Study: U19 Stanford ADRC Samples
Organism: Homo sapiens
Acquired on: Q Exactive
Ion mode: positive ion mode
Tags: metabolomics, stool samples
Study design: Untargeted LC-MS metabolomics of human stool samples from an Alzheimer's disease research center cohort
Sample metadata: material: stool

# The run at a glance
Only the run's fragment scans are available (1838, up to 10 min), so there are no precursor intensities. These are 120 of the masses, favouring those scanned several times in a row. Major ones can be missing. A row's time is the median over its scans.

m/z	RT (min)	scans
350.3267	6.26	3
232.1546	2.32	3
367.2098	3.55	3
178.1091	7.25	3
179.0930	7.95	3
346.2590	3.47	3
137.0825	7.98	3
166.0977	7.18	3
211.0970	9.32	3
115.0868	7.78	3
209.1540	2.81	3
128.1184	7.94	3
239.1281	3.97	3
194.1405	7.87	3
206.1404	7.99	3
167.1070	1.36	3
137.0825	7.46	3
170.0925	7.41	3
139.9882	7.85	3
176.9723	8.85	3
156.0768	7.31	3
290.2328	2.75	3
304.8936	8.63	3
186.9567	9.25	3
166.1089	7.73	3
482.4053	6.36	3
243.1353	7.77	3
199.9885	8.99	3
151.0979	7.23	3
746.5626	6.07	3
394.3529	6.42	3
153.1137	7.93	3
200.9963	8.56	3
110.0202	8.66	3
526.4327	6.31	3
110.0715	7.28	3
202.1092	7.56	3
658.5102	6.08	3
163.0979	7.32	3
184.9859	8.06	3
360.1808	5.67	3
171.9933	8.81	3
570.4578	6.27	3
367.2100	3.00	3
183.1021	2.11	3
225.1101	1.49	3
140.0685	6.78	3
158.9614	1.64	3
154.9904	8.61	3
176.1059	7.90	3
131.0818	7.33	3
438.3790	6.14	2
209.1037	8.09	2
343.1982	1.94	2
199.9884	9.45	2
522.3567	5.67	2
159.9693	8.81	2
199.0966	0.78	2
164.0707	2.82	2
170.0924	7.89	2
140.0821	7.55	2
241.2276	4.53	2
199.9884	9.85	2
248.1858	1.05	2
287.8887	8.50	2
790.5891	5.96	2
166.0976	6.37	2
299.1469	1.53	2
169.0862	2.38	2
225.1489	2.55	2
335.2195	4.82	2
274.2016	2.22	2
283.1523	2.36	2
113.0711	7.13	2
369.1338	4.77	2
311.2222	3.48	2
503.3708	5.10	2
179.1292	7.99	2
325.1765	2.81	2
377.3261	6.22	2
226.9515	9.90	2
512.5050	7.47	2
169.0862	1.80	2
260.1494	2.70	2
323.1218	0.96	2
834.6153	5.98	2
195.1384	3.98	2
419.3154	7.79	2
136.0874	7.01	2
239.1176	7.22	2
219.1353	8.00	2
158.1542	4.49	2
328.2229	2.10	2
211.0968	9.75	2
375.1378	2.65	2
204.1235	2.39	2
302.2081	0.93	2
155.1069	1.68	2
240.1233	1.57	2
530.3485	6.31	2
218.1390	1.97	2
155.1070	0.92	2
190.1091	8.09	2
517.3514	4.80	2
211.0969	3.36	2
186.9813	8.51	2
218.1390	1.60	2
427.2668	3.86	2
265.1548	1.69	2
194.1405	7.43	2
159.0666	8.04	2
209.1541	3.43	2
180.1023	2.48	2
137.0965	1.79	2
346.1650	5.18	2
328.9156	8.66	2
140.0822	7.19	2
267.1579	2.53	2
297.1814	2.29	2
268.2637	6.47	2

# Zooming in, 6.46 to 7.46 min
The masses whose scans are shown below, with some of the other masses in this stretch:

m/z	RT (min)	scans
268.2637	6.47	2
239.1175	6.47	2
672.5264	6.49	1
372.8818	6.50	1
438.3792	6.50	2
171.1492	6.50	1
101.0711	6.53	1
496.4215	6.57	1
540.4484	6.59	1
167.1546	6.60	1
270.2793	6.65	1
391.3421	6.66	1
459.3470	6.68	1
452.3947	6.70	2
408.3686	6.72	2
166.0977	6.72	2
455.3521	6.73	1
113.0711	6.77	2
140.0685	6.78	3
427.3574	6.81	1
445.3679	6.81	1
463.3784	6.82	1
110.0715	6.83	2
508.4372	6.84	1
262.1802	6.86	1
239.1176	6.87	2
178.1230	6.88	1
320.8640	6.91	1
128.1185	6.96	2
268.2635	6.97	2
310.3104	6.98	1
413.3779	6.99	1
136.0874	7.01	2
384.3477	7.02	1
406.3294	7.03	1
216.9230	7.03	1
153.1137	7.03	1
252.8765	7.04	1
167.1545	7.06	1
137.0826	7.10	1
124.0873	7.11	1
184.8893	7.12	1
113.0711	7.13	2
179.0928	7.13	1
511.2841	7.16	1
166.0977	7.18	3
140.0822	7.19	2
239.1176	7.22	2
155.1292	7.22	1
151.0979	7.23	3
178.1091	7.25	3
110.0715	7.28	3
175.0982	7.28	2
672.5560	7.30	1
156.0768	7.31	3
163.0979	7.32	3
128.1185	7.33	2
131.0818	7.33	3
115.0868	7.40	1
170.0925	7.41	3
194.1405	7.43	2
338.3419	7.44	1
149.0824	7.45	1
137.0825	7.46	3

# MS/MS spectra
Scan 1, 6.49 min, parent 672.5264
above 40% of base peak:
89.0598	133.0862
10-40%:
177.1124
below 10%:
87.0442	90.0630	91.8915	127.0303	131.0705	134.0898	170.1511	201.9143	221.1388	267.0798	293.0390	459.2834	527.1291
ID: C34H74NO11+; most likely C34H70O11 as [M+NH4]+. No structure assigned.
Annotated peaks: 87.0442 C4H7O2+; 89.0598 C4H9O2+; 133.0862 C6H13O3+; 177.1124 C8H17O4+
Possible structures for C34H70O11 [M+NH4]+ (probability): CCCCCCCCCCCCCCOCCOCCOCCOCCOCCOCCOCCOCCOCCOCCO: 28%; CCCCCCCCCCCCC(C)OCCOCCOCCOCCOCCOCCOCCOCCOCCOCCO (in silico): 5%; other: 67%

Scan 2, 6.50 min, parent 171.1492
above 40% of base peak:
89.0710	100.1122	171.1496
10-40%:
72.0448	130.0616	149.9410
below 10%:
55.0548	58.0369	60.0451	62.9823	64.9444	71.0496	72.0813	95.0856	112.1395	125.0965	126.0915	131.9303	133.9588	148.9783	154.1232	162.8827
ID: C9H19N2O+; most likely C9H18N2O as [M+H]+. No structure assigned.
Annotated peaks: 55.0548 C4H7+; 60.0451 C2H6NO+; 71.0496 C4H7O+; 72.0448 C3H6NO+ (loss of C6H13N); 72.0813 C4H10N+ (loss of C5H9NO); 89.0710 C3H9N2O+ (loss of C6H10); 95.0856 C7H11+ (loss of C2H8N2O); 100.1122 C6H14N+ (loss of C3H5NO); 125.0965 C8H13O+ (loss of CH6N2); 126.0915 C7H12NO+ (loss of C2H7N); 154.1232 C9H16NO+ (loss of NH3); 171.1496 C9H19N2O+ (precursor)

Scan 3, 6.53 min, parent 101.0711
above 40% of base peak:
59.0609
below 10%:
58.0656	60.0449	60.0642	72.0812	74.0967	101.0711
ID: C4H9N2O+; most likely C4H8N2O as [M+H]+. No structure assigned. Class: Carboxylic acids and derivatives.
Annotated peaks: 59.0609 C2H7N2+ (loss of C2H2O); 60.0449 C2H6NO+ (loss of C2H3N); 101.0711 C4H9N2O+ (precursor)
Possible structures for C4H8N2O [M+H]+ (probability): CC(=O)N(C)C=N (in silico): 20%; other: 80%

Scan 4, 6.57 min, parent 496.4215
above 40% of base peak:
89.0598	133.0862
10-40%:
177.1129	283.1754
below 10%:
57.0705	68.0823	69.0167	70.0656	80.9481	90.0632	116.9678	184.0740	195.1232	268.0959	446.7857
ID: C26H58NO7+; most likely C26H54O7 as [M+NH4]+. No structure assigned.
Annotated peaks: 57.0705 C4H9+; 195.1232 C8H19O5+; 283.1754 C12H27O7+

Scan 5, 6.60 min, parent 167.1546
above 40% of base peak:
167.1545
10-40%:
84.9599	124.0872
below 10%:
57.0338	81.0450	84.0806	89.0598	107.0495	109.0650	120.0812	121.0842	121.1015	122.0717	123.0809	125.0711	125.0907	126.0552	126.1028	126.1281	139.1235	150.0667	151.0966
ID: Tentative composition C10H19N2+. This spectrum alone may not be enough to confirm it.

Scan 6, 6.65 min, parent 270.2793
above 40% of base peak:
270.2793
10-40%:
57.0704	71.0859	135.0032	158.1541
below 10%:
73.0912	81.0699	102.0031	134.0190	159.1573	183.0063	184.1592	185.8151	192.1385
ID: C17H36NO+; most likely C17H35NO as [M+H]+. No structure assigned.
Annotated peaks: 57.0704 C4H9+; 71.0859 C5H11+; 81.0699 C6H9+; 158.1541 C9H20NO+; 270.2793 C17H36NO+ (precursor)
Possible structures for C17H35NO [M+H]+ (probability): N,N-bis(2-ethylhexyl)formamide, CCCCC(CC)CN(C=O)CC(CC)CCCC: 24%; N-octylnonanamide, CCCCCCCCNC(=O)CCCCCCCC: 6%; N,N-dioctylformamide, CCCCCCCCN(C=O)CCCCCCCC: 4%; other: 66%

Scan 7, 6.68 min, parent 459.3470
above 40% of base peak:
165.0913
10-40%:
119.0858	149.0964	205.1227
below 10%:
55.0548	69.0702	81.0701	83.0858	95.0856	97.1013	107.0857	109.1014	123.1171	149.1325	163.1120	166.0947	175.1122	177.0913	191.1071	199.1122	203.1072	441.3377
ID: Composition C29H47O4+; not identified further.
Annotated peaks: 55.0548 C4H7+; 69.0702 C5H9+; 81.0701 C6H9+; 83.0858 C6H11+; 95.0856 C7H11+; 97.1013 C7H13+; 107.0857 C8H11+; 109.1014 C8H13+; 119.0858 C9H11+; 123.1171 C9H15+; 149.0964 C10H13O+; 163.1120 C11H15O+; 165.0913 C10H13O2+; 177.0913 C11H13O2+; 191.1071 C12H15O2+; 199.1122 C14H15O+; 203.1072 C13H15O2+; 205.1227 C13H17O2+; 441.3377 C29H45O3+ (loss of H2O)

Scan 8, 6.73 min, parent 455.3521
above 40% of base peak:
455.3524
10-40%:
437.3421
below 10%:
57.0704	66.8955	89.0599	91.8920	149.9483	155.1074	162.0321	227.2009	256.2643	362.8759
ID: Composition C30H47O3+; not identified further.
Annotated peaks: 57.0704 C4H9+; 155.1074 C9H15O2+; 162.0321 C9H6O3+•; 227.2009 C14H27O2+; 437.3421 C30H45O2+ (loss of H2O); 455.3524 C30H47O3+ (precursor)

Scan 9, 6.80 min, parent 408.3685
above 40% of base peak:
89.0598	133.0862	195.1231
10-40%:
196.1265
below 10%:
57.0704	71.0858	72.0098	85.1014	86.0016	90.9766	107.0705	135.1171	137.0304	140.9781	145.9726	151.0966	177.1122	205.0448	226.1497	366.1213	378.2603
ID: Tentatively 2-[2-[2-(2-tetradecoxyethoxy)ethoxy]ethoxy]ethanol, CCCCCCCCCCCCCCOCCOCCOCCOCCO or a related isomer (C22H46O5, [M+NH4]+).
Annotated peaks: 57.0704 C4H9+; 71.0858 C5H11+; 85.1014 C6H13+; 107.0705 C4H11O3+; 135.1171 C10H15+; 151.0966 C6H15O4+; 195.1231 C8H19O5+

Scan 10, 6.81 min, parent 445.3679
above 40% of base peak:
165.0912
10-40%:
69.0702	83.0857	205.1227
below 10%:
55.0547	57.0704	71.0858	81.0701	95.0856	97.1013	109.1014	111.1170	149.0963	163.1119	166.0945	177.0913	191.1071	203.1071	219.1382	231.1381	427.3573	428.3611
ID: C29H49O3+; most likely C29H48O3 as [M+H]+. No structure assigned.
Annotated peaks: 57.0704 C4H9+; 69.0702 C5H9+; 81.0701 C6H9+; 83.0857 C6H11+; 95.0856 C7H11+; 97.1013 C7H13+; 111.1170 C8H15+; 149.0963 C10H13O+; 163.1119 C11H15O+; 165.0912 C10H13O2+; 177.0913 C11H13O2+; 191.1071 C12H15O2+; 203.1071 C13H15O2+; 205.1227 C13H17O2+; 231.1381 C15H19O2+; 427.3573 C29H47O2+ (loss of H2O)
Possible structures for C29H48O3 [M+H]+ (probability): Cc1c(C)c2c(c(C)c1O)CC(=O)C(C)(CCCC(C)CCCC(C)CCCC(C)C)O2: 17%; Cc1c(C)c2c(c(C)c1O)CCC(C)(CCCC(C)CCCC(C)CCCC1(C)CO1)O2 (in silico): 6%; other: 77%

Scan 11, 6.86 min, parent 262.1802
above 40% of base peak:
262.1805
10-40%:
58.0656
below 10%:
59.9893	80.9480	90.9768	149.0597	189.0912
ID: Composition C16H24NO2+; not identified further.
Annotated peaks: 58.0656 C3H8N+; 149.0597 C9H9O2+; 189.0912 C12H13O2+ (loss of C4H11N); 262.1805 C16H24NO2+ (precursor)

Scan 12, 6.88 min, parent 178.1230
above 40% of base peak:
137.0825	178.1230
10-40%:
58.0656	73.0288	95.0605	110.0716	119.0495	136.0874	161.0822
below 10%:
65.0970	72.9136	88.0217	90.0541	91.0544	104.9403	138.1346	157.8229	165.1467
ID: C11H16NO+; most likely C11H16NO as [M]+. No structure assigned.

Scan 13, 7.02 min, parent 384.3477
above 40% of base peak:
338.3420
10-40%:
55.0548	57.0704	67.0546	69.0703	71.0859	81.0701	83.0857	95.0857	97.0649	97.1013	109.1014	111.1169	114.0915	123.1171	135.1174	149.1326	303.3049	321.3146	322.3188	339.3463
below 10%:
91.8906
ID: C23H46NO3+; most likely C23H45NO3 as [M+H]+. No structure assigned.
Annotated peaks: 55.0548 C4H7+; 57.0704 C4H9+; 67.0546 C5H7+; 69.0703 C5H9+; 71.0859 C5H11+; 81.0701 C6H9+; 83.0857 C6H11+; 95.0857 C7H11+; 97.0649 C6H9O+; 97.1013 C7H13+; 109.1014 C8H13+; 111.1169 C8H15+; 114.0915 C6H12NO+; 123.1171 C9H15+; 135.1174 C10H15+; 149.1326 C11H17+; 303.3049 C22H39+; 321.3146 C22H41O+ (loss of CH5NO2); 338.3420 C22H44NO+ (loss of CH2O2)

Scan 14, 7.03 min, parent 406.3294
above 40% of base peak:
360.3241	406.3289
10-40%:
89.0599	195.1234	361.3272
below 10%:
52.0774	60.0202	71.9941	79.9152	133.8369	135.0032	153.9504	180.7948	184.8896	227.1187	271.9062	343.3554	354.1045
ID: Appears at about the same time as scan 13, and the two masses fit one molecule, C23H45NO3, as [M+H]+ there and [M+Na]+ here. The ion is then C23H45NNaO3+.
Annotated peaks: 360.3241 C22H43NNaO+ (loss of CH2O2); 406.3289 C23H45NNaO3+ (precursor)

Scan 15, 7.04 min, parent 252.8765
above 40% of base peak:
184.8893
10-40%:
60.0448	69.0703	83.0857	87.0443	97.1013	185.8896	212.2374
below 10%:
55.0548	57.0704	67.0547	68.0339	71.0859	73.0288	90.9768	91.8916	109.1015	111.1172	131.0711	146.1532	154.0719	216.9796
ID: No formula scored well. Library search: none.

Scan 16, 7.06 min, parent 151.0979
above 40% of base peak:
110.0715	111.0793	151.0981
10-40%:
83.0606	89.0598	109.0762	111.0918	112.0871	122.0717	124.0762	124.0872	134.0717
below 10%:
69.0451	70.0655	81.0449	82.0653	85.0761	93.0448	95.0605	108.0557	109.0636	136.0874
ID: Composition C7H11N4+; not identified further.
Annotated peaks: 69.0451 C3H5N2+ (loss of C4H6N2); 70.0655 C4H8N+ (loss of C3H3N3); 81.0449 C4H5N2+ (loss of C3H6N2); 82.0653 C5H8N+ (loss of C2H3N3); 83.0606 C4H7N2+ (loss of C3H4N2); 85.0761 C4H9N2+ (loss of C3H2N2); 93.0448 C5H5N2+ (loss of C2H6N2); 95.0605 C5H7N2+ (loss of C2H4N2); 108.0557 C5H6N3+ (loss of C2H5N); 109.0762 C6H9N2+ (loss of CH2N2); 110.0715 C5H8N3+ (loss of C2H3N); 111.0918 C6H11N2+ (loss of CN2); 112.0871 C5H10N3+ (loss of C2HN); 122.0717 C6H8N3+ (loss of CH3N); 124.0872 C6H10N3+ (loss of HCN); 134.0717 C7H8N3+ (loss of NH3); 151.0981 C7H11N4+ (precursor)

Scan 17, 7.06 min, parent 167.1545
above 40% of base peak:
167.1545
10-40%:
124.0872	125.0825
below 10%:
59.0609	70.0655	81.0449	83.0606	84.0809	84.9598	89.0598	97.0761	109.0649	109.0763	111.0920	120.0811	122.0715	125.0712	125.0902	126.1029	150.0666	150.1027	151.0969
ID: Tentative composition C10H19N2+. This spectrum alone may not be enough to confirm it.

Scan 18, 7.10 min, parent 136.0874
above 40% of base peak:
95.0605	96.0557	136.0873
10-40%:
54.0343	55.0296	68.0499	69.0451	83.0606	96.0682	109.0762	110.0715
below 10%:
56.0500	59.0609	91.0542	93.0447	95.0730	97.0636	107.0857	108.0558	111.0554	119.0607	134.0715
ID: Tentative composition C7H10N3+.
Annotated peaks: 54.0343 C3H4N+ (loss of C4H6N2); 55.0296 C2H3N2+ (loss of C5H7N); 56.0500 C3H6N+ (loss of C4H4N2); 59.0609 C2H7N2+ (loss of C5H3N); 68.0499 C4H6N+ (loss of C3H4N2); 69.0451 C3H5N2+ (loss of C4H5N); 83.0606 C4H7N2+ (loss of C3H3N); 93.0447 C5H5N2+ (loss of C2H5N); 95.0605 C5H7N2+ (loss of C2H3N); 96.0557 C4H6N3+ (loss of C3H4); 108.0558 C5H6N3+ (loss of C2H4); 109.0762 C6H9N2+ (loss of HCN); 110.0715 C5H8N3+ (loss of C2H2); 119.0607 C7H7N2+ (loss of NH3); 136.0873 C7H10N3+ (precursor)

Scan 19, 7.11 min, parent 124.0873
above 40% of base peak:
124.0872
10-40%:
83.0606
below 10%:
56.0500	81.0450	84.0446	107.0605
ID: Composition C6H10N3+; not identified further.
Annotated peaks: 56.0500 C3H6N+ (loss of C3H4N2); 81.0450 C4H5N2+ (loss of C2H5N); 83.0606 C4H7N2+ (loss of C2H3N); 107.0605 C6H7N2+ (loss of NH3); 124.0872 C6H10N3+ (precursor)

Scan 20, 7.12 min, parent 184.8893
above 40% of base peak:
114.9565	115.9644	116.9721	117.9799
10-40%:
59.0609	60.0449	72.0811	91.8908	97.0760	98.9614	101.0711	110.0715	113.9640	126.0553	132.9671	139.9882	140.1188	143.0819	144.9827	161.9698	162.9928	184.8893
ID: Likely inorganic or metal-containing ion.

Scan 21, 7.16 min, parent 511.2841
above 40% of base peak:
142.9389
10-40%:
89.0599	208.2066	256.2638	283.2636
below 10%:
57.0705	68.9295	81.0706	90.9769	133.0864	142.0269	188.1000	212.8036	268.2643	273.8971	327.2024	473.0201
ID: Fragments with one fitting formula: 133.0864 C6H13O3+, 89.0599 C4H9O2+, 57.0705 C4H9+. No formula scored well. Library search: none.

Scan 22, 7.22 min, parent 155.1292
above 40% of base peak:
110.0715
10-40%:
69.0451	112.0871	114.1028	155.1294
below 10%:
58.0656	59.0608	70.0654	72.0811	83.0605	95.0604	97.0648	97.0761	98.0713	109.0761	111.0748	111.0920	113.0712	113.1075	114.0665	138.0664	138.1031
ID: Composition C7H15N4+; not identified further.
Annotated peaks: 69.0451 C3H5N2+ (loss of C4H10N2); 72.0811 C4H10N+ (loss of C3H5N3); 97.0761 C5H9N2+ (loss of C2H6N2); 110.0715 C5H8N3+ (loss of C2H7N); 111.0920 C6H11N2+ (loss of CH4N2); 112.0871 C5H10N3+ (loss of C2H5N); 113.1075 C6H13N2+ (loss of CH2N2); 114.1028 C5H12N3+ (loss of C2H3N); 138.1031 C7H12N3+ (loss of NH3); 155.1294 C7H15N4+ (precursor)

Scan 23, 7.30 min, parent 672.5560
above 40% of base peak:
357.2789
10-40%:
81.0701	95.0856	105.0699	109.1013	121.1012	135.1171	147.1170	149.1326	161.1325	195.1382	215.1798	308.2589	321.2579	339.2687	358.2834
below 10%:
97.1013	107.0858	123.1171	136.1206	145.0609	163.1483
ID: C42H74NO5+; most likely C42H70O5 as [M+NH4]+. No structure assigned.
Annotated peaks: 81.0701 C6H9+; 95.0856 C7H11+; 97.1013 C7H13+; 105.0699 C8H9+; 107.0858 C8H11+; 109.1013 C8H13+; 121.1012 C9H13+; 123.1171 C9H15+; 135.1171 C10H15+; 147.1170 C11H15+; 149.1326 C11H17+; 161.1325 C12H17+; 163.1483 C12H19+; 195.1382 C12H19O2+; 215.1798 C16H23+; 308.2589 C19H34NO2+; 321.2579 C24H33+; 339.2687 C24H35O+; 357.2789 C24H37O2+
Possible structures for C42H70O5 [M+NH4]+ (probability): CCCCCC=CCC=CCCCCCCCC(=O)OC1CCC2(C)C(CCC3C2CC(O)C2(C)C(C(C)CCC(=O)O)CCC32)C1: 14%; CCCCCC=CCC=CCCCCCCCC(=O)OC1CCC2(C)C(C1)CC(O)C1C2CCC2(C)C(C(C)CCC(=O)O)CCC12 (in silico): 11%; other: 75%

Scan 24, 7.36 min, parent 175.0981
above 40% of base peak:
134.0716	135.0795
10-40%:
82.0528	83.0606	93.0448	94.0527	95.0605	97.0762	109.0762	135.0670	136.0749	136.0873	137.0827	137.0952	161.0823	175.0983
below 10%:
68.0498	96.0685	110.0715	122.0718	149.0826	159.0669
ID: Composition C9H11N4+; not identified further.
Annotated peaks: 68.0498 C4H6N+; 83.0606 C4H7N2+ (loss of C5H4N2); 93.0448 C5H5N2+ (loss of C4H6N2); 94.0527 C5H6N2+•; 95.0605 C5H7N2+ (loss of C4H4N2); 97.0762 C5H9N2+ (loss of C4H2N2); 109.0762 C6H9N2+ (loss of C3H2N2); 110.0715 C5H8N3+ (loss of C4H3N); 122.0718 C6H8N3+ (loss of C3H3N); 134.0716 C7H8N3+ (loss of C2H3N); 135.0670 C6H7N4+ (loss of C3H4); 135.0795 C7H9N3+•; 136.0873 C7H10N3+ (loss of C2HN); 137.0827 C6H9N4+ (loss of C3H2); 149.0826 C7H9N4+ (loss of C2H2); 159.0669 C8H7N4+ (loss of CH4); 161.0823 C8H9N4+ (loss of CH2); 175.0983 C9H11N4+ (precursor)

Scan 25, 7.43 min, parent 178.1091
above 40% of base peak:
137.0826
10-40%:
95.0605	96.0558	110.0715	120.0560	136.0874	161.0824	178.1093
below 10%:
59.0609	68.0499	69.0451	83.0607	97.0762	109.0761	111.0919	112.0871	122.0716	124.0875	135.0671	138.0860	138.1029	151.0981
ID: Composition C8H12N5+; not identified further.
Annotated peaks: 68.0499 C4H6N+; 69.0451 C3H5N2+; 95.0605 C5H7N2+ (loss of C3H5N3); 96.0558 C4H6N3+ (loss of C4H6N2); 97.0762 C5H9N2+ (loss of C3H3N3); 109.0761 C6H9N2+ (loss of C2H3N3); 110.0715 C5H8N3+ (loss of C3H4N2); 111.0919 C6H11N2+ (loss of C2HN3); 120.0560 C6H6N3+ (loss of C2H6N2); 122.0716 C6H8N3+ (loss of C2H4N2); 124.0875 C6H10N3+ (loss of C2H2N2); 136.0874 C7H10N3+ (loss of CH2N2); 137.0826 C6H9N4+ (loss of C2H3N); 138.1029 C7H12N3+ (loss of CN2); 151.0981 C7H11N4+ (loss of HCN); 161.0824 C8H9N4+ (loss of NH3); 178.1093 C8H12N5+ (precursor)

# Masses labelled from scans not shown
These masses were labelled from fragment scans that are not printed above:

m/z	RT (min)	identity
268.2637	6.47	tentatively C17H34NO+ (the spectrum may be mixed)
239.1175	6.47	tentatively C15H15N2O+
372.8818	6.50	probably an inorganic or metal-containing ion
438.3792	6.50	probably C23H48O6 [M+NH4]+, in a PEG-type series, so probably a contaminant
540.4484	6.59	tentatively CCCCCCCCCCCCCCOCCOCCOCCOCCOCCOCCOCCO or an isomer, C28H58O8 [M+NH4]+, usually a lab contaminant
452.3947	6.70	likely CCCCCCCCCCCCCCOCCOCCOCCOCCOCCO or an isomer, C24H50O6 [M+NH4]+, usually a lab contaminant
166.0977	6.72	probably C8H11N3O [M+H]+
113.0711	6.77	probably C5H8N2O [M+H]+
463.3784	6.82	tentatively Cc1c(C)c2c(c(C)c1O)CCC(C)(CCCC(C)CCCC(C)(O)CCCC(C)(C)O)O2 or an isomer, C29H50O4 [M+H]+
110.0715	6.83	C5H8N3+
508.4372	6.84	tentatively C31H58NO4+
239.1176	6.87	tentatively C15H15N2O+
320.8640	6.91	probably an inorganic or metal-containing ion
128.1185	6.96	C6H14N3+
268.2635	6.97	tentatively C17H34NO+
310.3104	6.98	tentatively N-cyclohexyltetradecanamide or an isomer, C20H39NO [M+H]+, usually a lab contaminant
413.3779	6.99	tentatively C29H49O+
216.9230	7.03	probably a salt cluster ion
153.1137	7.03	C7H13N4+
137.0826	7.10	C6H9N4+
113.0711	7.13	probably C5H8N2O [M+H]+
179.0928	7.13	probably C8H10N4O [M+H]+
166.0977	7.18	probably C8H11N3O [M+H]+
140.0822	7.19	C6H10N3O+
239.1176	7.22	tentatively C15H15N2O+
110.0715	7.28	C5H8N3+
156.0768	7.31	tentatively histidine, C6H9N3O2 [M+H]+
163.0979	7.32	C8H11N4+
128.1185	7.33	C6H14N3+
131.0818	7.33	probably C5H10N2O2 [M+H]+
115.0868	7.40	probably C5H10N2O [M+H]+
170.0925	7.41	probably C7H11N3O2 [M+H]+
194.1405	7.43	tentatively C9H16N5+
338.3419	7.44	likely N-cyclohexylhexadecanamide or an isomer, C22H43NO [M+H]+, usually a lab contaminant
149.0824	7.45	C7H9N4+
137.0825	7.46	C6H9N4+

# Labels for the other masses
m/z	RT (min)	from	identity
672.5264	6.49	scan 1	probably C34H70O11 [M+NH4]+, in a PEG-type series, so probably a contaminant
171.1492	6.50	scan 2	probably C9H18N2O [M+H]+
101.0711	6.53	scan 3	probably C4H8N2O [M+H]+
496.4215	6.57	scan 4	probably C26H54O7 [M+NH4]+, in a PEG-type series, so probably a contaminant
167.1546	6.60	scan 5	tentatively C10H19N2+
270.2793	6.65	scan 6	probably C17H35NO [M+H]+
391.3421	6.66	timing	probably [M+H]+ of the molecule that gives 408.3686 (C22H46O5), usually a lab contaminant
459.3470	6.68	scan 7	C29H47O4+
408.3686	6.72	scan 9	tentatively 2-[2-[2-(2-tetradecoxyethoxy)ethoxy]ethoxy]ethanol or an isomer, C22H46O5 [M+NH4]+, usually a lab contaminant
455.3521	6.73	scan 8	C30H47O3+
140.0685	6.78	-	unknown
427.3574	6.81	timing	probably [M+H-2H2O]+ of the molecule that gives 463.3784 (C29H50O4)
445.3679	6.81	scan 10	probably C29H48O3 [M+H]+
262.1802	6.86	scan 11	C16H24NO2+
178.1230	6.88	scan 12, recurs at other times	probably C11H16NO [M]+ (perhaps background, or a peak's tail)
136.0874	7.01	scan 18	tentatively C7H10N3+
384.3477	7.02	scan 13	probably C23H45NO3 [M+H]+
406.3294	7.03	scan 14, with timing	probably [M+Na]+ of the molecule that gives 384.3477 (C23H45NO3)
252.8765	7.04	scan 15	unknown
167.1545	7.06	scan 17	tentatively C10H19N2+
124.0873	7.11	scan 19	C6H10N3+
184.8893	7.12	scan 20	probably an inorganic or metal-containing ion
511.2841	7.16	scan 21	unknown
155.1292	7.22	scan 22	C7H15N4+
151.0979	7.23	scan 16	C7H11N4+
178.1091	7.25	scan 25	C8H12N5+
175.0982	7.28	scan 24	C9H11N4+
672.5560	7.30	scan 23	probably C42H70O5 [M+NH4]+

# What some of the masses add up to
- At 6.72 min, 2 masses probably come from one molecule, tentatively 2-[2-[2-(2-tetradecoxyethoxy)ethoxy]ethoxy]ethanol or an isomer (C22H46O5), usually a lab contaminant: 408.3686 [M+NH4]+ and 391.3421 [M+H]+.
- At 6.82 min, 2 masses probably come from one molecule, tentatively Cc1c(C)c2c(c(C)c1O)CCC(C)(CCCC(C)CCCC(C)(O)CCCC(C)(C)O)O2 or an isomer (C29H50O4): 463.3784 [M+H]+ and 427.3574 [M+H-2H2O]+.
- At 7.02 min, 2 masses probably come from one molecule, C23H45NO3: 384.3477 [M+H]+ and 406.3294 [M+Na]+.